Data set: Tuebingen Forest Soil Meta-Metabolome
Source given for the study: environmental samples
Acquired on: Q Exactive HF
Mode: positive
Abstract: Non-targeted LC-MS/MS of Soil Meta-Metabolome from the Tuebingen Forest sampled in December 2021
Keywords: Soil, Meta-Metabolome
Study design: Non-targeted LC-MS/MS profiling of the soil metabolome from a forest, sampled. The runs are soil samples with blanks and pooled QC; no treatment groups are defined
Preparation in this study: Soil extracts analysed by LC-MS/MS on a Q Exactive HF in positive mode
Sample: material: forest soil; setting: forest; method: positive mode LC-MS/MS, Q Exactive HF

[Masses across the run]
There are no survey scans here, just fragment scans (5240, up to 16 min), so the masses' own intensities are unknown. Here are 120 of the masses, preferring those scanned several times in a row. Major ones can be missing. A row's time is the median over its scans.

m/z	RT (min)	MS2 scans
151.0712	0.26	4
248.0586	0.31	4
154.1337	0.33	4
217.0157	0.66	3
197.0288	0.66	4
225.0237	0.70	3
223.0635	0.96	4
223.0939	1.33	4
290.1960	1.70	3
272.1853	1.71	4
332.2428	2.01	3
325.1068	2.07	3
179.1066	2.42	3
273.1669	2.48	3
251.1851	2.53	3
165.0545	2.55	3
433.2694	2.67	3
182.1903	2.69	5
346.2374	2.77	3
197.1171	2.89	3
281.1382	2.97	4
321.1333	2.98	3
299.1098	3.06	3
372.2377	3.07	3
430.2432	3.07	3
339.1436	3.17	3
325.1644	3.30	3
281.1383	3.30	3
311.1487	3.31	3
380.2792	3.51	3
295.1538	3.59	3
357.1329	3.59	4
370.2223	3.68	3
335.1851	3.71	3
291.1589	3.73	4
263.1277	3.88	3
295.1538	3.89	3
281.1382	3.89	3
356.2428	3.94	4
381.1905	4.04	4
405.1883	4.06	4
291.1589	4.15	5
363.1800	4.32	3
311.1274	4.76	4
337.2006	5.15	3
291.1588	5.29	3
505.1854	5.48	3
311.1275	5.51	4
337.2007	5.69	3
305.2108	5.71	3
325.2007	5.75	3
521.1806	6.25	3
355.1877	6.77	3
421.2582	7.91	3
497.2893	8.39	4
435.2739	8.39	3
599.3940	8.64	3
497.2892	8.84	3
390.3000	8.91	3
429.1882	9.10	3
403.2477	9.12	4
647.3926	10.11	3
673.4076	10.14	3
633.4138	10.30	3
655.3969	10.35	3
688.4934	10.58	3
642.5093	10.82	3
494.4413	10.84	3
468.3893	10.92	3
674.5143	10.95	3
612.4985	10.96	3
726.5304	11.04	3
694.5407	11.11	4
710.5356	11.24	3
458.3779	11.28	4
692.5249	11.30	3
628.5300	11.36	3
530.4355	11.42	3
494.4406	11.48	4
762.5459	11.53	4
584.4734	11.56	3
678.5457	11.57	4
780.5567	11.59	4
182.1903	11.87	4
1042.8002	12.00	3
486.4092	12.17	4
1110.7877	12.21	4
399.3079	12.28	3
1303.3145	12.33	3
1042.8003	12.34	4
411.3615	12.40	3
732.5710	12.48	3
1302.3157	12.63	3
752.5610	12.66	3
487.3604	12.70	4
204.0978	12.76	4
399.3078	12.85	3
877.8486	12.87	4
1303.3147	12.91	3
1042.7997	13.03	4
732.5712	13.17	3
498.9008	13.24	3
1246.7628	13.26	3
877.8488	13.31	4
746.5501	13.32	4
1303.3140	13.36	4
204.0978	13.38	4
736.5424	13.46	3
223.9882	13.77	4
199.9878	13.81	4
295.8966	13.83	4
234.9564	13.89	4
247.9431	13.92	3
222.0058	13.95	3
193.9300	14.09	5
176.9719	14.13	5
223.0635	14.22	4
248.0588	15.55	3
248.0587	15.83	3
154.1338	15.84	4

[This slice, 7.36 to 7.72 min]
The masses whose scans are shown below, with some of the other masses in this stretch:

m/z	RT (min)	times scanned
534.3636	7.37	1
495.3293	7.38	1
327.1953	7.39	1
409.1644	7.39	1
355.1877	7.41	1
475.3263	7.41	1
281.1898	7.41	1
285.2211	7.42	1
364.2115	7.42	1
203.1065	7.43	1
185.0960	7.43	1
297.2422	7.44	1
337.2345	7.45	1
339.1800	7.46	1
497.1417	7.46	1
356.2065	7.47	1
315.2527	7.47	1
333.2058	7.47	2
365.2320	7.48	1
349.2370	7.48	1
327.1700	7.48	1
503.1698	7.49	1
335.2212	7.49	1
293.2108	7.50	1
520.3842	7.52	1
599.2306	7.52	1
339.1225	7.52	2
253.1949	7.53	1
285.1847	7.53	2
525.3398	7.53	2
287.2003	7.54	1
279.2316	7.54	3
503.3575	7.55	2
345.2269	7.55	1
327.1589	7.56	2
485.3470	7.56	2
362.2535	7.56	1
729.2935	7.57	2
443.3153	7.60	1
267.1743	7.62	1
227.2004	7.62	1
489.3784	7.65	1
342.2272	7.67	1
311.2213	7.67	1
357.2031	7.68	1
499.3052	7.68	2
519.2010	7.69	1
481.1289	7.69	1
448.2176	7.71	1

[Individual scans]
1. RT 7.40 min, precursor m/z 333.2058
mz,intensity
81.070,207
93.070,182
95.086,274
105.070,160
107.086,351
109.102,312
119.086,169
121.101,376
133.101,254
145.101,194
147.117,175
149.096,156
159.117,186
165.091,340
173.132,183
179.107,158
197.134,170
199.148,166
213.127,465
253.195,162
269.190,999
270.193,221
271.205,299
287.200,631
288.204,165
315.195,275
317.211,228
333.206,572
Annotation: Composition C20H29O4+; not identified further.

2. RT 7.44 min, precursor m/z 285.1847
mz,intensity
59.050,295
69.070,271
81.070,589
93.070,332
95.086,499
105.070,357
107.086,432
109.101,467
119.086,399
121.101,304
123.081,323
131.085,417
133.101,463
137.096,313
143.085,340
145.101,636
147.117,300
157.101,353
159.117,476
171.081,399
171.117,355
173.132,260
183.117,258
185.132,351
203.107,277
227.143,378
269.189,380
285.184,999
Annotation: Composition C19H25O2+; not identified further.

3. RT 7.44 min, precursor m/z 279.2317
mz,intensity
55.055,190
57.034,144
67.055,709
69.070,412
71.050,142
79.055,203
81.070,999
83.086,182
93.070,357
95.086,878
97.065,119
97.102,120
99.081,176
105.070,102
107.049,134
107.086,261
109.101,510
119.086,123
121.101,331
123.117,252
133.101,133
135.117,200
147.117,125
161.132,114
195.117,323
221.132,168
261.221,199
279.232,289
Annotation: Composition C18H31O2+; not identified further. Class: Fatty Acyls.

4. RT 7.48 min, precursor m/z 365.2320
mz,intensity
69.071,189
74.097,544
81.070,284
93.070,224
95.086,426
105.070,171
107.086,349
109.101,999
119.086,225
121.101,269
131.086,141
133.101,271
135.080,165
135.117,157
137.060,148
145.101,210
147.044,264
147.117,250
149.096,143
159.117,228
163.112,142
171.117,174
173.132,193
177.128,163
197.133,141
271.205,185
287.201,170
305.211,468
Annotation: Composition C21H33O5+; not identified further.

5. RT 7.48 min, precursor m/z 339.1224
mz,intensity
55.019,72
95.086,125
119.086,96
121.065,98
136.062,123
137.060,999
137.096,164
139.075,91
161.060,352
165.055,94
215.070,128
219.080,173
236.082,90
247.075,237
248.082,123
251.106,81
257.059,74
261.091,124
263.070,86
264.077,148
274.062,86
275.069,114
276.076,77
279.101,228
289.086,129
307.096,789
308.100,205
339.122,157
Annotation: Composition C20H19O5+; not identified further.

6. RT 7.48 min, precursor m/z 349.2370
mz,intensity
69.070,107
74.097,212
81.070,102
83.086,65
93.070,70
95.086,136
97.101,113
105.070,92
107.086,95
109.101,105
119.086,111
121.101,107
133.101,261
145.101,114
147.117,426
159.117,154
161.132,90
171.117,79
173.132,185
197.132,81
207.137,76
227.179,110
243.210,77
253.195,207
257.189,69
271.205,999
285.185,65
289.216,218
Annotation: Neutral losses: C2H4O2 to 289.216. C21H33O4+; most likely C21H32O4 as [M+H]+. No structure assigned.

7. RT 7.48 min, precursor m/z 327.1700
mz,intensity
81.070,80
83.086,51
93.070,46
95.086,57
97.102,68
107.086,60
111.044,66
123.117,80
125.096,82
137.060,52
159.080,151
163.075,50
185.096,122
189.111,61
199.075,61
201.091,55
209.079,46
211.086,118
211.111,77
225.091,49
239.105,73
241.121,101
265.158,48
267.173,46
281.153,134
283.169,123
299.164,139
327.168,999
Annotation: Small ions: 159.080 C11H11O+, 125.096 C8H13O+, 123.117 C9H15+, 97.102 C7H13+, 81.070 C6H9+. No confident formula. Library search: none.

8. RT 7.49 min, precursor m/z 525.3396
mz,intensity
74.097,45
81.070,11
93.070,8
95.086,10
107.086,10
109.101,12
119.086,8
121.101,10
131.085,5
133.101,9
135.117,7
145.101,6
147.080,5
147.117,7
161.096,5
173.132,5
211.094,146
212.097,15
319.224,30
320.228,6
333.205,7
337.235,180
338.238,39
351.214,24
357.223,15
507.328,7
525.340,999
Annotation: C27H50NaO8+; most likely C27H50O8 as [M+Na]+. No structure assigned. Another ion of the same compound would help confirm this.

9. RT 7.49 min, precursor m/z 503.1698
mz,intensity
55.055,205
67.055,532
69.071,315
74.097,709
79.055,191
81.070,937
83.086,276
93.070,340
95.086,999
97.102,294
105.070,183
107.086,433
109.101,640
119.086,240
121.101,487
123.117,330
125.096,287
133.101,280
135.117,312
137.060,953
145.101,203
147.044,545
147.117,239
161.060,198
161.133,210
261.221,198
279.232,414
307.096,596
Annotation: Small ions: 109.101 C8H13+, 107.086 C8H11+, 95.086 C7H11+, 93.070 C7H9+, 81.070 C6H9+. No confident formula. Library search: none.

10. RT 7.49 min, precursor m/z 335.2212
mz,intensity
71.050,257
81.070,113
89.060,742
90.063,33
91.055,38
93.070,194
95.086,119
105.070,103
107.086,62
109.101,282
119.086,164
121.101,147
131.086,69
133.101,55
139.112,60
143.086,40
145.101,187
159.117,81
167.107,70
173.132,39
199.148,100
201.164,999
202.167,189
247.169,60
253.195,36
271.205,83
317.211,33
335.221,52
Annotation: C20H31O4+; most likely C20H30O4 as [M+H]+. No structure assigned.
Chance of each structure for C20H30O4 [M+H]+:
- 0.08 CC(C)C1(O)C=C2C(=O)CC3C(C)(C(=O)O)CCCC3(C)C2CC1
- 0.04 CC1(C(=O)O)CCCC2(C)C3CC4OC(C)(C)C4(O)C=C3CCC12
- 0.88 none of these

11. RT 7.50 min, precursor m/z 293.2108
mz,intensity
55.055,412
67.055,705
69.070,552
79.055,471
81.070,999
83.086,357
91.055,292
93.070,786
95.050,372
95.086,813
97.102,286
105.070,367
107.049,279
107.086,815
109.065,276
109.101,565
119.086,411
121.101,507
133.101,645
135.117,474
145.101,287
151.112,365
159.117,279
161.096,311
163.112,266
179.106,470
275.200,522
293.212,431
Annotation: Composition C18H29O3+; not identified further. Class: Fatty Acyls.

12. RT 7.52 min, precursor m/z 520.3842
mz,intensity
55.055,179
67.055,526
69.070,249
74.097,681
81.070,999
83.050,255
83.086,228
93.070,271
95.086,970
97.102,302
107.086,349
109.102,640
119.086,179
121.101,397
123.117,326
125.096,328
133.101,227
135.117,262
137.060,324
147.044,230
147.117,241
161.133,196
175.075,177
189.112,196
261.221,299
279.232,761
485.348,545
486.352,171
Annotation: Appears at about the same time as scan 8, and the two masses fit one molecule, C27H50O8, as [M+Na]+ there and [M+NH4]+ here. The ion is then C27H54NO8+.

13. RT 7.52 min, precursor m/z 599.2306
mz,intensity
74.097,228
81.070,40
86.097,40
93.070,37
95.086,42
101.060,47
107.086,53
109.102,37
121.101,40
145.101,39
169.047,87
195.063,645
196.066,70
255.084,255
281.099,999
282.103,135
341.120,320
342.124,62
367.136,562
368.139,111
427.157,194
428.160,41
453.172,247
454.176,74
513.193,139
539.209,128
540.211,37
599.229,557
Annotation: Neutral losses: C2H4O2 to 539.209, C6H10O4 to 453.172. Small ions: 107.086 C8H11+. No confident formula. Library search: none.

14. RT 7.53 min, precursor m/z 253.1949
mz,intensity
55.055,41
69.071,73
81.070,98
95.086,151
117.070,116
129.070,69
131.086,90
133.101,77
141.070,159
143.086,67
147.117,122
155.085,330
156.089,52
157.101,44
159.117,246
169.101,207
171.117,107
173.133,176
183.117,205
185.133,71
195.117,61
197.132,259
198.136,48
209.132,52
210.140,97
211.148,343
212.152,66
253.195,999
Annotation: Composition C19H25+; not identified further.

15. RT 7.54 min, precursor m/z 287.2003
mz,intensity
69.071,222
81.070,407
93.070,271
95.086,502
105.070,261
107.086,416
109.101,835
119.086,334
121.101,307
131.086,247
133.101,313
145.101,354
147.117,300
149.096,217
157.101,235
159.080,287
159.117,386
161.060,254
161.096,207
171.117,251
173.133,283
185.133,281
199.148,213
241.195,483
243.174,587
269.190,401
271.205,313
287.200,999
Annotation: Composition C19H27O2+; not identified further.

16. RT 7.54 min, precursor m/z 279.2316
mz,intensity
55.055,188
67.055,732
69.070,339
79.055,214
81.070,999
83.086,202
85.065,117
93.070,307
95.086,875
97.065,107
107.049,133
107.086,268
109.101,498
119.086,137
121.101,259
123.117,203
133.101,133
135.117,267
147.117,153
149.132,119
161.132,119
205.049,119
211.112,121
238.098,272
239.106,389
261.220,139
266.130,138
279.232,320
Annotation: Composition C18H31O2+; not identified further. Class: Fatty Acyls.

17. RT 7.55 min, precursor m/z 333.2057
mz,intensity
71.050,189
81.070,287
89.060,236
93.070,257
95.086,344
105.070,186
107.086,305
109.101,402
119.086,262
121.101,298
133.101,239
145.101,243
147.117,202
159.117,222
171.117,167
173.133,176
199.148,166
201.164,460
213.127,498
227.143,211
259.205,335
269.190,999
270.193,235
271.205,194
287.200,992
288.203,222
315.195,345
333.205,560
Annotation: Level 3: related to the [M+H]+ ion of 7-hydroxy-1,4a-dimethyl-9-oxo-7-propan-2-yl-2,3,4,4b,5,6,10,10a-octahydrophenanthrene-1-carboxylic acid, CC(C)C1(O)C=C2C(=O)CC3C(C)(C(=O)O)CCCC3(C)C2CC1, with -H2 (-2.0157 Da). That gives C20H28O4 ([M+H]+). Treat the relationship as a lead only.

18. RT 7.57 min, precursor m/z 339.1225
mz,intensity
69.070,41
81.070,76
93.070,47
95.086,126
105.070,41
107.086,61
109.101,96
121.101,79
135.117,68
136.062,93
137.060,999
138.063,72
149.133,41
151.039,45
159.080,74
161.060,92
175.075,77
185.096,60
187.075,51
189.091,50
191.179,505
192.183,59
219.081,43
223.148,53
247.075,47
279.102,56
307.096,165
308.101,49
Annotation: Composition C20H19O5+; not identified further.

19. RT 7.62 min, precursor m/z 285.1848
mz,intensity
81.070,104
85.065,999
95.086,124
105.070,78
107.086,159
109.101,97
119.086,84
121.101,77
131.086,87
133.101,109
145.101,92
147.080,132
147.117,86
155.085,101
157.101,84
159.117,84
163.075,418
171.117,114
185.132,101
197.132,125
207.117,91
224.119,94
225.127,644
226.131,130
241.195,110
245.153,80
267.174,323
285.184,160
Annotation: Composition C19H25O2+; not identified further.

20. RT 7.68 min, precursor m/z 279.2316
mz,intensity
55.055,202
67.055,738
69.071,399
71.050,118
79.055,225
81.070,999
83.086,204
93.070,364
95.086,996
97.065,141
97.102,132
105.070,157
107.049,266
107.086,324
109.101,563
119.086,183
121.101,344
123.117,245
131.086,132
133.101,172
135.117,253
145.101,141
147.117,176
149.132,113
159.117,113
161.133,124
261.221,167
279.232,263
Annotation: Composition C18H31O2+; not identified further.

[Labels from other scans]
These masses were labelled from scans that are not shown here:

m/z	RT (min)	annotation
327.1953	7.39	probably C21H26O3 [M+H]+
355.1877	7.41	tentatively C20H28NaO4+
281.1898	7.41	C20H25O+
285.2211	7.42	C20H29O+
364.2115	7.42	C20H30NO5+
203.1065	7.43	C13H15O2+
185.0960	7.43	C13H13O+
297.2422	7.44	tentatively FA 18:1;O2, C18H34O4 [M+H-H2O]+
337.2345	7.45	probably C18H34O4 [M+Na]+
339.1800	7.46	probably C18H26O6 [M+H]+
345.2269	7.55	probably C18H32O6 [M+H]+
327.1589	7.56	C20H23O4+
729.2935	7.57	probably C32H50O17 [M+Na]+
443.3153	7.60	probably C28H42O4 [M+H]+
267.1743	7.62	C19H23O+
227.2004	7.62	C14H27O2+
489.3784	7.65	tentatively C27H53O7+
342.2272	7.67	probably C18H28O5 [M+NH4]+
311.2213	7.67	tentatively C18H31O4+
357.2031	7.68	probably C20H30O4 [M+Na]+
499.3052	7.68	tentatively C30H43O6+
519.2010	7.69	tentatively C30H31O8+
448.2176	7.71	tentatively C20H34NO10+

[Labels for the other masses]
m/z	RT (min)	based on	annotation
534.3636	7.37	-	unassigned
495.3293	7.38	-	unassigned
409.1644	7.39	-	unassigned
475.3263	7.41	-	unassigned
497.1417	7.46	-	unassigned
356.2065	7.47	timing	probably [M+NH4]+ of the molecule that gives 339.1800 (C18H26O6)
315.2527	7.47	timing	probably [M+H]+ of the molecule that gives 297.2422 (tentatively FA 18:1;O2)
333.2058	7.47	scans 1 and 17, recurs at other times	probably C20H28O4 [M+H]+ (perhaps background, or a peak's tail)
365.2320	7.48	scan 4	C21H33O5+
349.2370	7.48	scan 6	probably C21H32O4 [M+H]+
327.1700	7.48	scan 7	unassigned
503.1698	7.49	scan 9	unassigned
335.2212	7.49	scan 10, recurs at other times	probably C20H30O4 [M+H]+ (perhaps background, or a peak's tail)
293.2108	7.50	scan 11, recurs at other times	C18H29O3+ (perhaps background, or a peak's tail)
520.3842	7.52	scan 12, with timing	probably [M+NH4]+ of the molecule that gives 525.3398 (C27H50O8)
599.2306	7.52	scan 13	unassigned
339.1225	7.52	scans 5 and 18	C20H19O5+
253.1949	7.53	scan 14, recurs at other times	C19H25+ (perhaps background, or a peak's tail)
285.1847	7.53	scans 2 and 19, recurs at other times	C19H25O2+ (perhaps background, or a peak's tail)
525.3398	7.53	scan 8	probably C27H50O8 [M+Na]+
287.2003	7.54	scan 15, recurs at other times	C19H27O2+ (perhaps background, or a peak's tail)
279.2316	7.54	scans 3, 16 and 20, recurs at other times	C18H31O2+ (perhaps background, or a peak's tail)
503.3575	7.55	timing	probably [M+H]+ of the molecule that gives 525.3398 (C27H50O8)
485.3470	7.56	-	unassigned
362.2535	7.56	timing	probably [M+NH4]+ of the molecule that gives 345.2269 (C18H32O6)
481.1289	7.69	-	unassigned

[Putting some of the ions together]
- At 7.44 min, 2 masses probably come from one molecule, tentatively FA 18:1;O2 (C18H34O4): 297.2422 [M+H-H2O]+ and 315.2527 [M+H]+.
- At 7.46 min, 2 masses probably come from one molecule, C18H26O6: 339.1800 [M+H]+ and 356.2065 [M+NH4]+.
- At 7.53 min, 3 masses probably come from one molecule, C27H50O8: 525.3398 [M+Na]+, 503.3575 [M+H]+ and 520.3842 [M+NH4]+.
- At 7.55 min, 2 masses probably come from one molecule, C18H32O6: 345.2269 [M+H]+ and 362.2535 [M+NH4]+.